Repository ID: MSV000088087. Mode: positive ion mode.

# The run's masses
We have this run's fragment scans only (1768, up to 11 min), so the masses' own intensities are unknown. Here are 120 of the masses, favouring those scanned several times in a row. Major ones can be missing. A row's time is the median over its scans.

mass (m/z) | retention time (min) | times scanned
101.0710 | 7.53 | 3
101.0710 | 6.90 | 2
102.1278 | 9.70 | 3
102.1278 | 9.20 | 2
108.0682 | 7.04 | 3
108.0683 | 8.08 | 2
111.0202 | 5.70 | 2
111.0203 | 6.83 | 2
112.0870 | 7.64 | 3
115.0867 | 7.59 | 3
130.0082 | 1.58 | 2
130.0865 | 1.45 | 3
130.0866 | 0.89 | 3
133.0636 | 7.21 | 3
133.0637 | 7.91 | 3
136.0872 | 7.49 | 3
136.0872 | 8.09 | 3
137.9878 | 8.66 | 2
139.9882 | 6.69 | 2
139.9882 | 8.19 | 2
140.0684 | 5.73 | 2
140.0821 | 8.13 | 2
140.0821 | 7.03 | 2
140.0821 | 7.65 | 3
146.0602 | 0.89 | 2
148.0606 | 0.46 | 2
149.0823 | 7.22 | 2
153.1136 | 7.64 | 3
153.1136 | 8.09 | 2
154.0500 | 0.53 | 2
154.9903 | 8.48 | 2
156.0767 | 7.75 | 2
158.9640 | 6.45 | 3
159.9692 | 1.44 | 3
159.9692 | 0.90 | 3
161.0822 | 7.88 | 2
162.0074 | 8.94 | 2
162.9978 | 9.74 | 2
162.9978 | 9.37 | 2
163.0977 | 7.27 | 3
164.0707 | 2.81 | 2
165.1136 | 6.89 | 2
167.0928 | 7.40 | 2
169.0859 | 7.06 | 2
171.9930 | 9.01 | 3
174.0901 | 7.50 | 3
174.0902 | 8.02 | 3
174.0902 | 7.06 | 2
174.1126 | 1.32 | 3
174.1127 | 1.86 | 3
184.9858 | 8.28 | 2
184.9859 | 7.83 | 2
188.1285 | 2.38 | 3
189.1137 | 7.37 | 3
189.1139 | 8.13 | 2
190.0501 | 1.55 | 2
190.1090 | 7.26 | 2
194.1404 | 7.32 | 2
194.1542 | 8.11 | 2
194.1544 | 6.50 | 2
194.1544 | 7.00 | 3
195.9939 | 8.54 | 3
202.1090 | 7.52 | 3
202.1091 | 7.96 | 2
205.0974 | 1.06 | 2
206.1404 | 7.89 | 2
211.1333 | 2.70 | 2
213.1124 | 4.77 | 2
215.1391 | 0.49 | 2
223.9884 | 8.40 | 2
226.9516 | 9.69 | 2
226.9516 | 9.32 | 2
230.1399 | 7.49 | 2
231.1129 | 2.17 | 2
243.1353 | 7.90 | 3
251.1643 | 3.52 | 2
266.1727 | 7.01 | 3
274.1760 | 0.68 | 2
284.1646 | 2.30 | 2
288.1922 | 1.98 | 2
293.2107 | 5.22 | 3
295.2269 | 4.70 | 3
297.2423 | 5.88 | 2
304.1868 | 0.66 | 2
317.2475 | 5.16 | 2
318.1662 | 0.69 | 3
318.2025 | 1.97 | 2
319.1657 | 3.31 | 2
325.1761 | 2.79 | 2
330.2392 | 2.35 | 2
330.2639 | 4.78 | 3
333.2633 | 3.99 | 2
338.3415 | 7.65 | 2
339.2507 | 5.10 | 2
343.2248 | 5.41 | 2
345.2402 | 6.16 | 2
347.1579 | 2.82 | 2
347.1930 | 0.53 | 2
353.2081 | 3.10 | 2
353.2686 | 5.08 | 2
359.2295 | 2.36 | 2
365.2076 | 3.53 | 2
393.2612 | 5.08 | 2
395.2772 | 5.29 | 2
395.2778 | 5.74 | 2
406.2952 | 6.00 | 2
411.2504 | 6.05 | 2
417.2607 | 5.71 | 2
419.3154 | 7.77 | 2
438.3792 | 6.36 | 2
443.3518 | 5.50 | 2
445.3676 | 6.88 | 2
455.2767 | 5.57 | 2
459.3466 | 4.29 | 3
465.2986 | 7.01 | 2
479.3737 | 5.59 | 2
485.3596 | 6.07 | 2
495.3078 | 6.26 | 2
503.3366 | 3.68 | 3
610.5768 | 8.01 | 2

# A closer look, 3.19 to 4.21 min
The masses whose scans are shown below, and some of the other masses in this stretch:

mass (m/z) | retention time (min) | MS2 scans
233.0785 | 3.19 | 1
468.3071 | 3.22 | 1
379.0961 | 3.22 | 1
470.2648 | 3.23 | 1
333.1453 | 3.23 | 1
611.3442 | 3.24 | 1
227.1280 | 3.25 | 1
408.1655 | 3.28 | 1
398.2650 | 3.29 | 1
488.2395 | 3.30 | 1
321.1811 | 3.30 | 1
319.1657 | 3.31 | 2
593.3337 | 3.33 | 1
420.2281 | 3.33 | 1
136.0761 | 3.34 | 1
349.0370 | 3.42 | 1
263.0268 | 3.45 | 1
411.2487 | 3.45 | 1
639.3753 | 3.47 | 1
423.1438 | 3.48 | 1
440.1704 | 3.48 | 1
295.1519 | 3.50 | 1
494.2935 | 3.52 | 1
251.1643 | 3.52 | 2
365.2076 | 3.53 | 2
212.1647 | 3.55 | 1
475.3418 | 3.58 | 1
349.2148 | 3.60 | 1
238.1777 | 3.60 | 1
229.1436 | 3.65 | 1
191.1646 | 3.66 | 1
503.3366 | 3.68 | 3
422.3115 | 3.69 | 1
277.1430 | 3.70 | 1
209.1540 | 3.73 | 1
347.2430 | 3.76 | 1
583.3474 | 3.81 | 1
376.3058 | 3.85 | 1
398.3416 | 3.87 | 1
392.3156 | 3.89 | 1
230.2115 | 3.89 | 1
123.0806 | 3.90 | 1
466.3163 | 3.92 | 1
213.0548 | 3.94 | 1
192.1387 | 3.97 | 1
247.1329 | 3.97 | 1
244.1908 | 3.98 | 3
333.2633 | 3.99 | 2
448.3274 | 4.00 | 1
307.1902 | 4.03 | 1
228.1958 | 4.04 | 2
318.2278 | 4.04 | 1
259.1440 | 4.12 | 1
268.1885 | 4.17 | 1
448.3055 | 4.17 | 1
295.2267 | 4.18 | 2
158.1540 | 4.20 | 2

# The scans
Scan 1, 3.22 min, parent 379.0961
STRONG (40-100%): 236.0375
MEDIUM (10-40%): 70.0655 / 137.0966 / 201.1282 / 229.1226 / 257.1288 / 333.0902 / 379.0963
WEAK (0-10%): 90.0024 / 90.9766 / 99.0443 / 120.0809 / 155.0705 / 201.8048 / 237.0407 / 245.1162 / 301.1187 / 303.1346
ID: Likely Carbenicillin, CC1(C)SC2C(N=C(O)C(C(=O)O)c3ccccc3)C(=O)N2C1C(=O)O (C17H18N2O6S, [M+H]+). Confidence 0.76.
Structure candidates for C17H18N2O6S [M+H]+, most likely first:
  Carbenicillin, CC1(C)SC2C(N=C(O)C(C(=O)O)c3ccccc3)C(=O)N2C1C(=O)O (0.76)
  other (0.24)
Peak formulas, by exact mass:
  379.0963 C17H19N2O6S+ precursor
  333.0902 C16H17N2O4S+ (loss of CH2O2)
  303.1346 C16H19N2O4+ (loss of CO2S)
  301.1187 C16H17N2O4+ (loss of CH2O2S)
  257.1288 C15H17N2O2+
  236.0375 C11H10NO3S+
  229.1226 C15H17O2+
  201.1282 C14H17O+
  155.0705 C8H11O3+
  137.0966 C9H13O+
  120.0809 C8H10N+
  99.0443 C5H7O2+
  70.0655 C4H8N+

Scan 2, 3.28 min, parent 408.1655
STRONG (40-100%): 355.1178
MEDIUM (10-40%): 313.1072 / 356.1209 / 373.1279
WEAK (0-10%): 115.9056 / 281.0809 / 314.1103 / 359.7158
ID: C20H26NO8+; most likely C20H22O8 as [M+NH4]+. No structure assigned. Confidence 0.93.
Structure candidates for C20H22O8 [M+NH4]+, most likely first:
  COc1cc(CCC(=O)O)cc(-c2cc(CCC(=O)O)cc(OC)c2O)c1O (0.18)
  other (0.82)
Peak formulas, by exact mass:
  373.1279 C20H21O7+ (loss of H2O + NH3)
  355.1178 C20H19O6+ (loss of 2 H2O + NH3)
  313.1072 C18H17O5+
  281.0809 C17H13O4+

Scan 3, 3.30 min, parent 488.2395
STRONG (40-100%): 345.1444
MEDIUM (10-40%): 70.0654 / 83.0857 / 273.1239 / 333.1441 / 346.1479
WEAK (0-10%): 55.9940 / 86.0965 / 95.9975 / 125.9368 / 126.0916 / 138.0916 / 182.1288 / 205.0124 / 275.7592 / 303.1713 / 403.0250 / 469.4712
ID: Ion formula C25H34N3O7+; adduct and structure open. Confidence 0.95.
Peak formulas, by exact mass:
  345.1444 C18H21N2O5+
  333.1441 C17H21N2O5+
  303.1713 C17H23N2O3+
  273.1239 C15H17N2O3+
  182.1288 C9H16N3O+
  138.0916 C8H12NO+
  126.0916 C7H12NO+
  86.0965 C5H12N+
  83.0857 C6H11+
  70.0654 C4H8N+

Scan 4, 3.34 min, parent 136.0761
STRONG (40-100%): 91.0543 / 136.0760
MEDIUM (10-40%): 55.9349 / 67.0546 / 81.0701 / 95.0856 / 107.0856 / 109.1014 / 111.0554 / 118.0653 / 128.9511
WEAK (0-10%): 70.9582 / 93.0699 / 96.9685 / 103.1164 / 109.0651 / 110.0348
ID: Ion formula C8H10NO+; adduct and structure open. Confidence 1.00.
Peak formulas, by exact mass:
  136.0760 C8H10NO+ precursor
  118.0653 C8H8N+ (loss of H2O)
  109.0651 C7H9O+ (loss of HCN)
  93.0699 C7H9+ (loss of HNCO)
  91.0543 C7H7+ (loss of CH3NO)
  81.0701 C6H9+ (loss of C2HNO)
  67.0546 C5H7+ (loss of C3H3NO)

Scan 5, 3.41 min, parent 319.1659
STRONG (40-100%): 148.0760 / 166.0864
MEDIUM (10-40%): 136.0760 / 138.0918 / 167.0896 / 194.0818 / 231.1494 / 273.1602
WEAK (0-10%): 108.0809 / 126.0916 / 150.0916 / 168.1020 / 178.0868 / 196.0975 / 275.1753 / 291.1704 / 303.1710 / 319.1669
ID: C17H23N2O4+; most likely C17H22N2O4 as [M+H]+. No structure assigned. Confidence 0.91.
Peak formulas, by exact mass:
  319.1669 C17H23N2O4+ precursor
  291.1704 C16H23N2O3+ (loss of CO)
  275.1753 C16H23N2O2+ (loss of CO2)
  273.1602 C16H21N2O2+ (loss of CH2O2)
  231.1494 C14H19N2O+ (loss of C3H4O3)
  196.0975 C10H14NO3+
  194.0818 C10H12NO3+
  178.0868 C10H12NO2+
  168.1020 C9H14NO2+
  166.0864 C9H12NO2+
  150.0916 C9H12NO+
  148.0760 C9H10NO+
  138.0918 C8H12NO+
  136.0760 C8H10NO+
  126.0916 C7H12NO+
  108.0809 C7H10N+

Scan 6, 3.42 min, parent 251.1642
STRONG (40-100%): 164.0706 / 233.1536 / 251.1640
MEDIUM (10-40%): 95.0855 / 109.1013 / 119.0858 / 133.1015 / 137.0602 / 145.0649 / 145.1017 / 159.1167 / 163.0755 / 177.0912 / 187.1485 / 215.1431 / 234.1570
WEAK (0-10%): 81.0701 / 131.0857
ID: C15H23O3+; most likely C15H22O3 as [M+H]+. No structure assigned. Confidence 0.99.
Structure candidates for C15H22O3 [M+H]+, most likely first:
  CC1=C2CC3(C)C(C)CCCC3CC2(O)OC1=O (0.17)
  3R-hydroxycinnamolide, CC1(C)C(O)CCC2(C)C3COC(=O)C3=CCC12 (0.03)
  other (0.80)
Peak formulas, by exact mass:
  251.1640 C15H23O3+ precursor
  233.1536 C15H21O2+ (loss of H2O)
  215.1431 C15H19O+ (loss of 2 H2O)
  187.1485 C14H19+ (loss of CH2O2 + H2O)
  177.0912 C11H13O2+ (loss of C4H10O)
  163.0755 C10H11O2+ (loss of C5H12O)
  159.1167 C12H15+ (loss of C3H8O3)
  145.1017 C11H13+
  137.0602 C8H9O2+
  133.1015 C10H13+
  131.0857 C10H11+
  119.0858 C9H11+
  109.1013 C8H13+
  95.0855 C7H11+
  81.0701 C6H9+

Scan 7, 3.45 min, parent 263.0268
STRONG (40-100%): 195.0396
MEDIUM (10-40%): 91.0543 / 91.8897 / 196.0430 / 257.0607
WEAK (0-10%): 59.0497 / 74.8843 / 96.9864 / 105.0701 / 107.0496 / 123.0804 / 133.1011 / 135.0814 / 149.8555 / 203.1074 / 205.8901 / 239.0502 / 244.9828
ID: Unknown.

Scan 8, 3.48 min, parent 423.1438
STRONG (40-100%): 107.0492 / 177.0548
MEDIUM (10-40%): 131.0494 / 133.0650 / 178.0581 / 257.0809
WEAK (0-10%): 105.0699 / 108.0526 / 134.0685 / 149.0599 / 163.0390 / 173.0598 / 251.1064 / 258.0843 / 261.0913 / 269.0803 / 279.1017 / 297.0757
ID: Ion formula probably C24H23O7+. This ion alone may not settle the call. Confidence 0.82.
Peak formulas, by exact mass:
  297.0757 C17H13O5+
  257.0809 C15H13O4+
  251.1064 C17H15O2+
  177.0548 C10H9O3+
  163.0390 C9H7O3+
  149.0599 C9H9O2+
  133.0650 C9H9O+
  131.0494 C9H7O+
  107.0492 C7H7O+

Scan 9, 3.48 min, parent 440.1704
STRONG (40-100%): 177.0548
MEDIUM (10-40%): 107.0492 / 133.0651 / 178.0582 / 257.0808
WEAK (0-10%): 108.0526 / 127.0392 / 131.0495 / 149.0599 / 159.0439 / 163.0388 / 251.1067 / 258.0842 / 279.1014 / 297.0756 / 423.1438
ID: Ion formula probably C24H26NO7+. Confidence 0.85.
Peak formulas, by exact mass:
  423.1438 C24H23O7+ (loss of NH3)
  297.0756 C17H13O5+
  257.0808 C15H13O4+
  177.0548 C10H9O3+
  163.0388 C9H7O3+
  149.0599 C9H9O2+
  133.0651 C9H9O+
  131.0495 C9H7O+
  107.0492 C7H7O+

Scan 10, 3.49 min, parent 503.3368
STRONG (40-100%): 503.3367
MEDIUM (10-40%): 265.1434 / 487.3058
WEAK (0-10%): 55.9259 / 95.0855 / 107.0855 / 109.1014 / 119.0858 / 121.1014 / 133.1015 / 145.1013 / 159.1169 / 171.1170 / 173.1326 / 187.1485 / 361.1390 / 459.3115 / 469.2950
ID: Ion formula C30H47O6+; adduct and structure open. Confidence 1.00.
Structure candidates for C30H46O6 [M+H]+, most likely first:
  Medicagenic acid, CC1(C)CCC2(C(=O)O)CCC3(C)C(=CCC4C5(C)CC(O)C(O)C(C)(C(=O)O)C5CCC43C)C2C1 (0.20)
  CC1CCC2(C(=O)O)CCC3(C)C(=CC(=O)C4C5(C)CC(O)C(O)C(C)(C)C5CCC43C)C2C1(C)O (0.07)
  CC1(C(=O)O)CCC2(C)CCC3(C)C(=CC(=O)C4C5(C)C(O)C(O)C(O)C(C)(C)C5CCC43C)C2C1 (0.06)
  ilexgeninA, CC1CCC2(C(=O)O)CCC3(C)C(=CCC4C5(C)CCC(O)C(C)(C(=O)O)C5CCC43C)C2C1(C)O (0.04)
  other (0.63)
Peak formulas, by exact mass:
  503.3367 C30H47O6+ precursor
  487.3058 C29H43O6+ (loss of CH4)
  469.2950 C29H41O5+
  459.3115 C28H43O5+ (loss of C2H4O)
  265.1434 C15H21O4+
  187.1485 C14H19+
  173.1326 C13H17+
  171.1170 C13H15+
  159.1169 C12H15+
  145.1013 C11H13+
  133.1015 C10H13+
  121.1014 C9H13+
  119.0858 C9H11+
  109.1014 C8H13+
  107.0855 C8H11+
  95.0855 C7H11+

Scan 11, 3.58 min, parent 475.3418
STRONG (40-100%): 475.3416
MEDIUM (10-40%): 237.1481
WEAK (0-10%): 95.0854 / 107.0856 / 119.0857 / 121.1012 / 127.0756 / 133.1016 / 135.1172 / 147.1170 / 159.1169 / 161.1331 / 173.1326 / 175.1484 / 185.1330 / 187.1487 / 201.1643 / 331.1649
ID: Ion formula probably C29H47O5+. Confidence 0.79.
Peak formulas, by exact mass:
  475.3416 C29H47O5+ precursor
  237.1481 C14H21O3+
  201.1643 C15H21+
  187.1487 C14H19+
  185.1330 C14H17+
  175.1484 C13H19+
  173.1326 C13H17+
  161.1331 C12H17+
  159.1169 C12H15+
  147.1170 C11H15+
  135.1172 C10H15+
  133.1016 C10H13+
  127.0756 C7H11O2+
  121.1012 C9H13+
  119.0857 C9H11+
  107.0856 C8H11+
  95.0854 C7H11+

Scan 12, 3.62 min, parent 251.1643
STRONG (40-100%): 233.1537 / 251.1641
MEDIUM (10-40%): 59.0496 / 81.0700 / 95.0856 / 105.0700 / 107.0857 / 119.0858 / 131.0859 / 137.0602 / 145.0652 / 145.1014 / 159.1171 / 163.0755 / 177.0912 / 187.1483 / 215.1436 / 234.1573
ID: C15H23O3+; most likely C15H22O3 as [M+H]+. No structure assigned. Confidence 0.99.
Peak formulas, by exact mass:
  251.1641 C15H23O3+ precursor
  233.1537 C15H21O2+ (loss of H2O)
  215.1436 C15H19O+ (loss of 2 H2O)
  187.1483 C14H19+ (loss of CH2O2 + H2O)
  177.0912 C11H13O2+ (loss of C4H10O)
  163.0755 C10H11O2+ (loss of C5H12O)
  159.1171 C12H15+ (loss of C3H8O3)
  145.1014 C11H13+
  137.0602 C8H9O2+
  131.0859 C10H11+
  119.0858 C9H11+
  107.0857 C8H11+
  105.0700 C8H9+
  95.0856 C7H11+
  81.0700 C6H9+
  59.0496 C3H7O+

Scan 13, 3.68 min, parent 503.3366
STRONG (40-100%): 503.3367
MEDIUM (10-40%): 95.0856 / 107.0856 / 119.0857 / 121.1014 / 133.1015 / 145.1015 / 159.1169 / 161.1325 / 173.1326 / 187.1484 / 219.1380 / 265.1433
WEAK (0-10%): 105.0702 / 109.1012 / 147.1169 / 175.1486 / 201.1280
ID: Ion formula C30H47O6+; adduct and structure open. Confidence 0.99. Likely class: Prenol lipids.
Peak formulas, by exact mass:
  503.3367 C30H47O6+ precursor
  265.1433 C15H21O4+
  219.1380 C14H19O2+
  201.1280 C14H17O+
  187.1484 C14H19+
  175.1486 C13H19+
  173.1326 C13H17+
  161.1325 C12H17+
  159.1169 C12H15+
  147.1169 C11H15+
  145.1015 C11H13+
  133.1015 C10H13+
  121.1014 C9H13+
  119.0857 C9H11+
  109.1012 C8H13+
  107.0856 C8H11+
  105.0702 C8H9+
  95.0856 C7H11+

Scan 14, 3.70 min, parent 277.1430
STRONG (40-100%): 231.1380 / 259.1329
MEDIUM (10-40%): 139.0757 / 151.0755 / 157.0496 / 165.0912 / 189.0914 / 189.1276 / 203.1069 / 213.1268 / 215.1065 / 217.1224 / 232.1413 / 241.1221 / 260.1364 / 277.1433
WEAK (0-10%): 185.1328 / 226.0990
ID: C16H21O4+; most likely C16H20O4 as [M+H]+. No structure assigned. Confidence 0.86.
Structure candidates for C16H20O4 [M+H]+, most likely first:
  CC1=C(C)C(=O)C(CCC2(C)CCC(=O)O2)=C(C)C1=O (0.08)
  CC(=CCC1=C(C)C(=O)C(C)=C(C)C1=O)CCC(=O)O (0.08)
  other (0.84)
Peak formulas, by exact mass:
  277.1433 C16H21O4+ precursor
  259.1329 C16H19O3+ (loss of H2O)
  241.1221 C16H17O2+ (loss of 2 H2O)
  231.1380 C15H19O2+ (loss of CH2O2)
  217.1224 C14H17O2+ (loss of C2H4O2)
  215.1065 C14H15O2+ (loss of C2H6O2)
  213.1268 C15H17O+ (loss of CH2O2 + H2O)
  203.1069 C13H15O2+ (loss of C3H6O2)
  189.1276 C13H17O+ (loss of C3H4O3)
  189.0914 C12H13O2+ (loss of C4H8O2)
  185.1328 C14H17+ (loss of C2H4O4)
  165.0912 C10H13O2+
  157.0496 C7H9O4+
  151.0755 C9H11O2+
  139.0757 C8H11O2+

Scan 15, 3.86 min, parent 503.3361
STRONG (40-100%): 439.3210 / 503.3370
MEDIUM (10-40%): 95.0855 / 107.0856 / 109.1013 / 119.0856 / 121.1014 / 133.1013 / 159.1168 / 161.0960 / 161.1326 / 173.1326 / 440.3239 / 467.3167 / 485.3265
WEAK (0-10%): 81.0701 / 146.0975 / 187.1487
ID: Ion formula C30H47O6+; adduct and structure open. Confidence 0.99.
Structure candidates for C30H46O6 [M+H]+, most likely first:
  CC1(C(=O)O)CCC2(C)CCC3(C)C(=CC(=O)C4C5(C)C(O)C(O)C(O)C(C)(C)C5CCC43C)C2C1 (0.07)
  ilexgeninA, CC1CCC2(C(=O)O)CCC3(C)C(=CCC4C5(C)CCC(O)C(C)(C(=O)O)C5CCC43C)C2C1(C)O (0.03)
  other (0.90)
Peak formulas, by exact mass:
  503.3370 C30H47O6+ precursor
  485.3265 C30H45O5+ (loss of H2O)
  467.3167 C30H43O4+ (loss of 2 H2O)
  439.3210 C29H43O3+ (loss of CH2O2 + H2O)
  187.1487 C14H19+
  173.1326 C13H17+
  161.1326 C12H17+
  161.0960 C11H13O+
  159.1168 C12H15+
  133.1013 C10H13+
  121.1014 C9H13+
  119.0856 C9H11+
  109.1013 C8H13+
  107.0856 C8H11+
  95.0855 C7H11+
  81.0701 C6H9+

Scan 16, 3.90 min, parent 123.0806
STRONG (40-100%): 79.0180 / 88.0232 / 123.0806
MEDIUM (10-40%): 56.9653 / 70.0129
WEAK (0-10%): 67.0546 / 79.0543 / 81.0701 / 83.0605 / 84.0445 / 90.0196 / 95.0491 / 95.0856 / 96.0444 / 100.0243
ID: C8H11O+; most likely C8H10O as [M+H]+. No structure assigned. Confidence 0.99.
Peak formulas, by exact mass:
  123.0806 C8H11O+ precursor
  95.0491 C6H7O+ (loss of C2H4)
  81.0701 C6H9+ (loss of C2H2O)
  79.0180 C5H3O+ (loss of C3H8)

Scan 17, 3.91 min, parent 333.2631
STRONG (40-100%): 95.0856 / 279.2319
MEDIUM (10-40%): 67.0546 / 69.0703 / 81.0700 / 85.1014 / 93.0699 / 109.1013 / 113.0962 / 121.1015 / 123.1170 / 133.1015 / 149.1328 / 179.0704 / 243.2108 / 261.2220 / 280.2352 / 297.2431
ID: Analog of FA 18:1;O2; mass difference +18.0106, +H2O. That gives C18H37O5+. Most simply water added: a hydrated form, or a less dehydrated ion of the same compound, position undetermined. The formula is firmer than the structure.
Peak formulas, by exact mass:
  297.2431 C18H33O3+ (loss of 2 H2O)
  279.2319 C18H31O2+ (loss of 3 H2O)
  261.2220 C18H29O+
  243.2108 C18H27+
  149.1328 C11H17+
  133.1015 C10H13+
  123.1170 C9H15+
  121.1015 C9H13+
  113.0962 C7H13O+
  109.1013 C8H13+
  95.0856 C7H11+
  93.0699 C7H9+
  85.1014 C6H13+
  81.0700 C6H9+
  69.0703 C5H9+
  67.0546 C5H7+

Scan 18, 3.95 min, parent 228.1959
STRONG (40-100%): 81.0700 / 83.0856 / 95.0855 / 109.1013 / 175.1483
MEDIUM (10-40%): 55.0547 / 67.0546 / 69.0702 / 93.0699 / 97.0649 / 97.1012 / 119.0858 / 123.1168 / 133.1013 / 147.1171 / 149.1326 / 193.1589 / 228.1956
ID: Ion formula C13H26NO2+; adduct and structure open. Confidence 1.00.
Peak formulas, by exact mass:
  228.1956 C13H26NO2+ precursor
  193.1589 C13H21O+ (loss of H2O + NH3)
  175.1483 C13H19+ (loss of 2 H2O + NH3)
  149.1326 C11H17+
  147.1171 C11H15+
  133.1013 C10H13+
  123.1168 C9H15+
  119.0858 C9H11+
  109.1013 C8H13+
  97.1012 C7H13+
  97.0649 C6H9O+
  95.0855 C7H11+
  93.0699 C7H9+
  83.0856 C6H11+
  81.0700 C6H9+
  69.0702 C5H9+
  67.0546 C5H7+
  55.0547 C4H7+

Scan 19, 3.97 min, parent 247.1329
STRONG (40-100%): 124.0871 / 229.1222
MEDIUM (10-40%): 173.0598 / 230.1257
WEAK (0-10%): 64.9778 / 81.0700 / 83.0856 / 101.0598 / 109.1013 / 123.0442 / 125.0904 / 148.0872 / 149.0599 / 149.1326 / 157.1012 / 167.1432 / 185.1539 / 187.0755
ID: Ion formula probably C15H19O3+.

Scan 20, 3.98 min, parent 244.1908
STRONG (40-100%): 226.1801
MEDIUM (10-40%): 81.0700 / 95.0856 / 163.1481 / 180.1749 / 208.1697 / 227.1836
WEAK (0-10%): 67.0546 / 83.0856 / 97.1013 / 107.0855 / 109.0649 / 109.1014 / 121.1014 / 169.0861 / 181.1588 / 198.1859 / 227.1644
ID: C13H26NO3+; most likely C13H25NO3 as [M+H]+. No structure assigned. Confidence 0.96. Likely class: Fatty Acyls.
Structure candidates for C13H25NO3 [M+H]+, most likely first:
  13-amino-13-oxotridecanoic acid, NC(=O)CCCCCCCCCCCC(=O)O (in silico) (0.21)
  other (0.79)
Peak formulas, by exact mass:
  227.1644 C13H23O3+ (loss of NH3)
  226.1801 C13H24NO2+ (loss of H2O)
  208.1697 C13H22NO+ (loss of 2 H2O)
  198.1859 C12H24NO+ (loss of CH2O2)
  181.1588 C12H21O+ (loss of CH5NO2)
  180.1749 C12H22N+ (loss of CH2O2 + H2O)
  163.1481 C12H19+
  121.1014 C9H13+
  109.1014 C8H13+
  109.0649 C7H9O+
  107.0855 C8H11+
  97.1013 C7H13+
  95.0856 C7H11+
  83.0856 C6H11+
  81.0700 C6H9+
  67.0546 C5H7+

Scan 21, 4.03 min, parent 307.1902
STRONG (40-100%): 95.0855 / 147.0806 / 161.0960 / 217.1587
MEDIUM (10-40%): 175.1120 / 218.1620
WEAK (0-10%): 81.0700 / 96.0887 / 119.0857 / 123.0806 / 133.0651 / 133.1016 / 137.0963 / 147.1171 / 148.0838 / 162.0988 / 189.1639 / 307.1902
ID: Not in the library, but it fragments like a known compound (CC(=CCO)C(=O)OC1CC=C2CC(=O)C(=C(C)C)CC2(C)C1C) offset by -26.0157 = -C2H2. Ion C18H27O4+, neutral C18H26O4. Suggests C2H2 fewer. The formula is firmer than the structure.
Peak formulas, by exact mass:
  307.1902 C18H27O4+ precursor
  217.1587 C15H21O+ (loss of C3H6O3)
  189.1639 C14H21+
  175.1120 C12H15O+
  161.0960 C11H13O+
  147.1171 C11H15+
  147.0806 C10H11O+
  137.0963 C9H13O+
  133.1016 C10H13+
  133.0651 C9H9O+
  123.0806 C8H11O+
  119.0857 C9H11+
  95.0855 C7H11+

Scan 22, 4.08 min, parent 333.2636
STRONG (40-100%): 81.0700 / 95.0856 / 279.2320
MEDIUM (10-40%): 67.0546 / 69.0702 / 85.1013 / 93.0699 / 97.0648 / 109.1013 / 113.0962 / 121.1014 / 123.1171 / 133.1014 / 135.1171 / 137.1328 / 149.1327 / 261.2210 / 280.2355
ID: C18H37O5+; most likely C18H36O5 as [M+H]+. No structure assigned. Confidence 0.98.
Structure candidates for C18H36O5 [M+H]+, most likely first:
  CCCCCC(O)C(O)CC(O)CCCCCCCCC(=O)O (in silico) (0.05)
  9,10,13-trihydroxystearic acid, CCCCCC(O)CCC(O)C(O)CCCCCCCC(=O)O (0.04)
  9,12,13-trihydroxyoctadecanoic acid, CCCCCC(O)C(O)CCC(O)CCCCCCCC(=O)O (in silico) (0.03)
  other (0.88)
Peak formulas, by exact mass:
  279.2320 C18H31O2+ (loss of 3 H2O)
  261.2210 C18H29O+
  149.1327 C11H17+
  137.1328 C10H17+
  135.1171 C10H15+
  133.1014 C10H13+
  123.1171 C9H15+
  121.1014 C9H13+
  113.0962 C7H13O+
  109.1013 C8H13+
  97.0648 C6H9O+
  95.0856 C7H11+
  93.0699 C7H9+
  85.1013 C6H13+
  81.0700 C6H9+
  69.0702 C5H9+
  67.0546 C5H7+

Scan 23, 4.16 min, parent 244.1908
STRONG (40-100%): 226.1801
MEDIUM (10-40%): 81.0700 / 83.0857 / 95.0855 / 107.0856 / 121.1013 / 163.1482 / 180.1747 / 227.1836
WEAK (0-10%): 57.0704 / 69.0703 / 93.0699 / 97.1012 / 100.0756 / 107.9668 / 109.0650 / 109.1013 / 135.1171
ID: C13H26NO3+; most likely C13H25NO3 as [M+H]+. No structure assigned. Confidence 0.94.
Structure candidates for C13H25NO3 [M+H]+, most likely first:
  13-amino-13-oxotridecanoic acid, NC(=O)CCCCCCCCCCCC(=O)O (in silico) (0.21)
  other (0.79)
Peak formulas, by exact mass:
  226.1801 C13H24NO2+ (loss of H2O)
  180.1747 C12H22N+ (loss of CH2O2 + H2O)
  163.1482 C12H19+
  135.1171 C10H15+
  121.1013 C9H13+
  109.1013 C8H13+
  109.0650 C7H9O+
  107.0856 C8H11+
  100.0756 C5H10NO+
  97.1012 C7H13+
  95.0855 C7H11+
  93.0699 C7H9+
  83.0857 C6H11+
  81.0700 C6H9+
  69.0703 C5H9+
  57.0704 C4H9+

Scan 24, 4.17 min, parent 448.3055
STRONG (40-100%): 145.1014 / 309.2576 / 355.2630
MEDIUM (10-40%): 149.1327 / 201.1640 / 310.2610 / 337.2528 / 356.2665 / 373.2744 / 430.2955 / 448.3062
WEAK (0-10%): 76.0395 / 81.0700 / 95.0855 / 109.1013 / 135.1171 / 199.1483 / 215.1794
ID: Ion formula C26H42NO5+; adduct and structure open. Confidence 1.00.
Peak formulas, by exact mass:
  448.3062 C26H42NO5+ precursor
  430.2955 C26H40NO4+ (loss of H2O)
  373.2744 C24H37O3+ (loss of C2H5NO2)
  355.2630 C24H35O2+ (loss of C2H7NO3)
  337.2528 C24H33O+
  309.2576 C23H33+
  215.1794 C16H23+
  201.1640 C15H21+
  199.1483 C15H19+
  149.1327 C11H17+
  145.1014 C11H13+
  135.1171 C10H15+
  109.1013 C8H13+
  95.0855 C7H11+
  81.0700 C6H9+
  76.0395 C2H6NO2+

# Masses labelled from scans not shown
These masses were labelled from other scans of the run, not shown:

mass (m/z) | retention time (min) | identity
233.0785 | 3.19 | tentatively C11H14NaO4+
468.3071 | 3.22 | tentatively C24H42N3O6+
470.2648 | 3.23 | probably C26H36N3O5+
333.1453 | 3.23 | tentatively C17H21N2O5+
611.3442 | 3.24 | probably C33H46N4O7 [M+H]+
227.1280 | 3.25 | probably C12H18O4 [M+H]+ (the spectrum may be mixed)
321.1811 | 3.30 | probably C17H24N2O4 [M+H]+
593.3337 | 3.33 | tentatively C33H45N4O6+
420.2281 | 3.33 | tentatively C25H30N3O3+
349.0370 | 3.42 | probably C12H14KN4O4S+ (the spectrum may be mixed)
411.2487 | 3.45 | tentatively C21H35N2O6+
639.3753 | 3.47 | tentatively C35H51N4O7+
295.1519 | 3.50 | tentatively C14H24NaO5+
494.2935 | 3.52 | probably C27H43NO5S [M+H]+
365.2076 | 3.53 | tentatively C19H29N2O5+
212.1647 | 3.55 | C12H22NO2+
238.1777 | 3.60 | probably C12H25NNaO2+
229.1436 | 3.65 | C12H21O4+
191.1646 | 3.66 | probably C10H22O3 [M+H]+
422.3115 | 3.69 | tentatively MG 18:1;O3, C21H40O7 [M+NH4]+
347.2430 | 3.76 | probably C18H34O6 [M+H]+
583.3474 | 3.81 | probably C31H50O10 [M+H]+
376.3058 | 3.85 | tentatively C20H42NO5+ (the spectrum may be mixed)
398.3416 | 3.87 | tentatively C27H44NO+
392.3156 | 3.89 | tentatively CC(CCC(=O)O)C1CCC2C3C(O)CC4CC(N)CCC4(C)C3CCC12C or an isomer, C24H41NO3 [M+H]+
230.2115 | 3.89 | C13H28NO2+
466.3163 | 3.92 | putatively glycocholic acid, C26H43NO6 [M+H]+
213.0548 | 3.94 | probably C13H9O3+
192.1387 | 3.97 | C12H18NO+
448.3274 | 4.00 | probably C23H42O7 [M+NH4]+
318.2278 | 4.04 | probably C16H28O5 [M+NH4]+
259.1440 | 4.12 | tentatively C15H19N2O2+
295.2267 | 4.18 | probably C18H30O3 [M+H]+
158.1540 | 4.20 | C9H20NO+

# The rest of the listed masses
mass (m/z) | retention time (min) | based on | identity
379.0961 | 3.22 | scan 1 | likely Carbenicillin, C17H18N2O6S [M+H]+
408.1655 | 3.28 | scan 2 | probably C20H22O8 [M+NH4]+
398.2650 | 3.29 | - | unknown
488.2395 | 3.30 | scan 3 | C25H34N3O7+
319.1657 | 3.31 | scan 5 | probably C17H22N2O4 [M+H]+
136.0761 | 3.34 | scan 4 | C8H10NO+
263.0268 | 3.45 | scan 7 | unknown
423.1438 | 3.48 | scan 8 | tentatively C24H23O7+
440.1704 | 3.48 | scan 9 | tentatively C24H26NO7+
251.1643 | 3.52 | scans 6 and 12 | probably C15H22O3 [M+H]+
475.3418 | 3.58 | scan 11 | tentatively C29H47O5+
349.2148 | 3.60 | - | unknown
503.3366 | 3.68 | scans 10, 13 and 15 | C30H47O6+
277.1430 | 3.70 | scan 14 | probably C16H20O4 [M+H]+
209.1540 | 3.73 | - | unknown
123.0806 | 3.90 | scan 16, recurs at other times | probably C8H10O [M+H]+ (perhaps background, or a peak's tail)
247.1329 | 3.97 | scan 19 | tentatively C15H19O3+
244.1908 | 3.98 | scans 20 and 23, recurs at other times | probably C13H25NO3 [M+H]+ (perhaps background, or a peak's tail)
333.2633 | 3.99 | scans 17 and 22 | probably C18H36O5 [M+H]+
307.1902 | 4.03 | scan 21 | C18H27O4+
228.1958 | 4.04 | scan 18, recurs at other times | C13H26NO2+ (perhaps background, or a peak's tail)
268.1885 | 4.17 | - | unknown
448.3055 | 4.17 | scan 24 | C26H42NO5+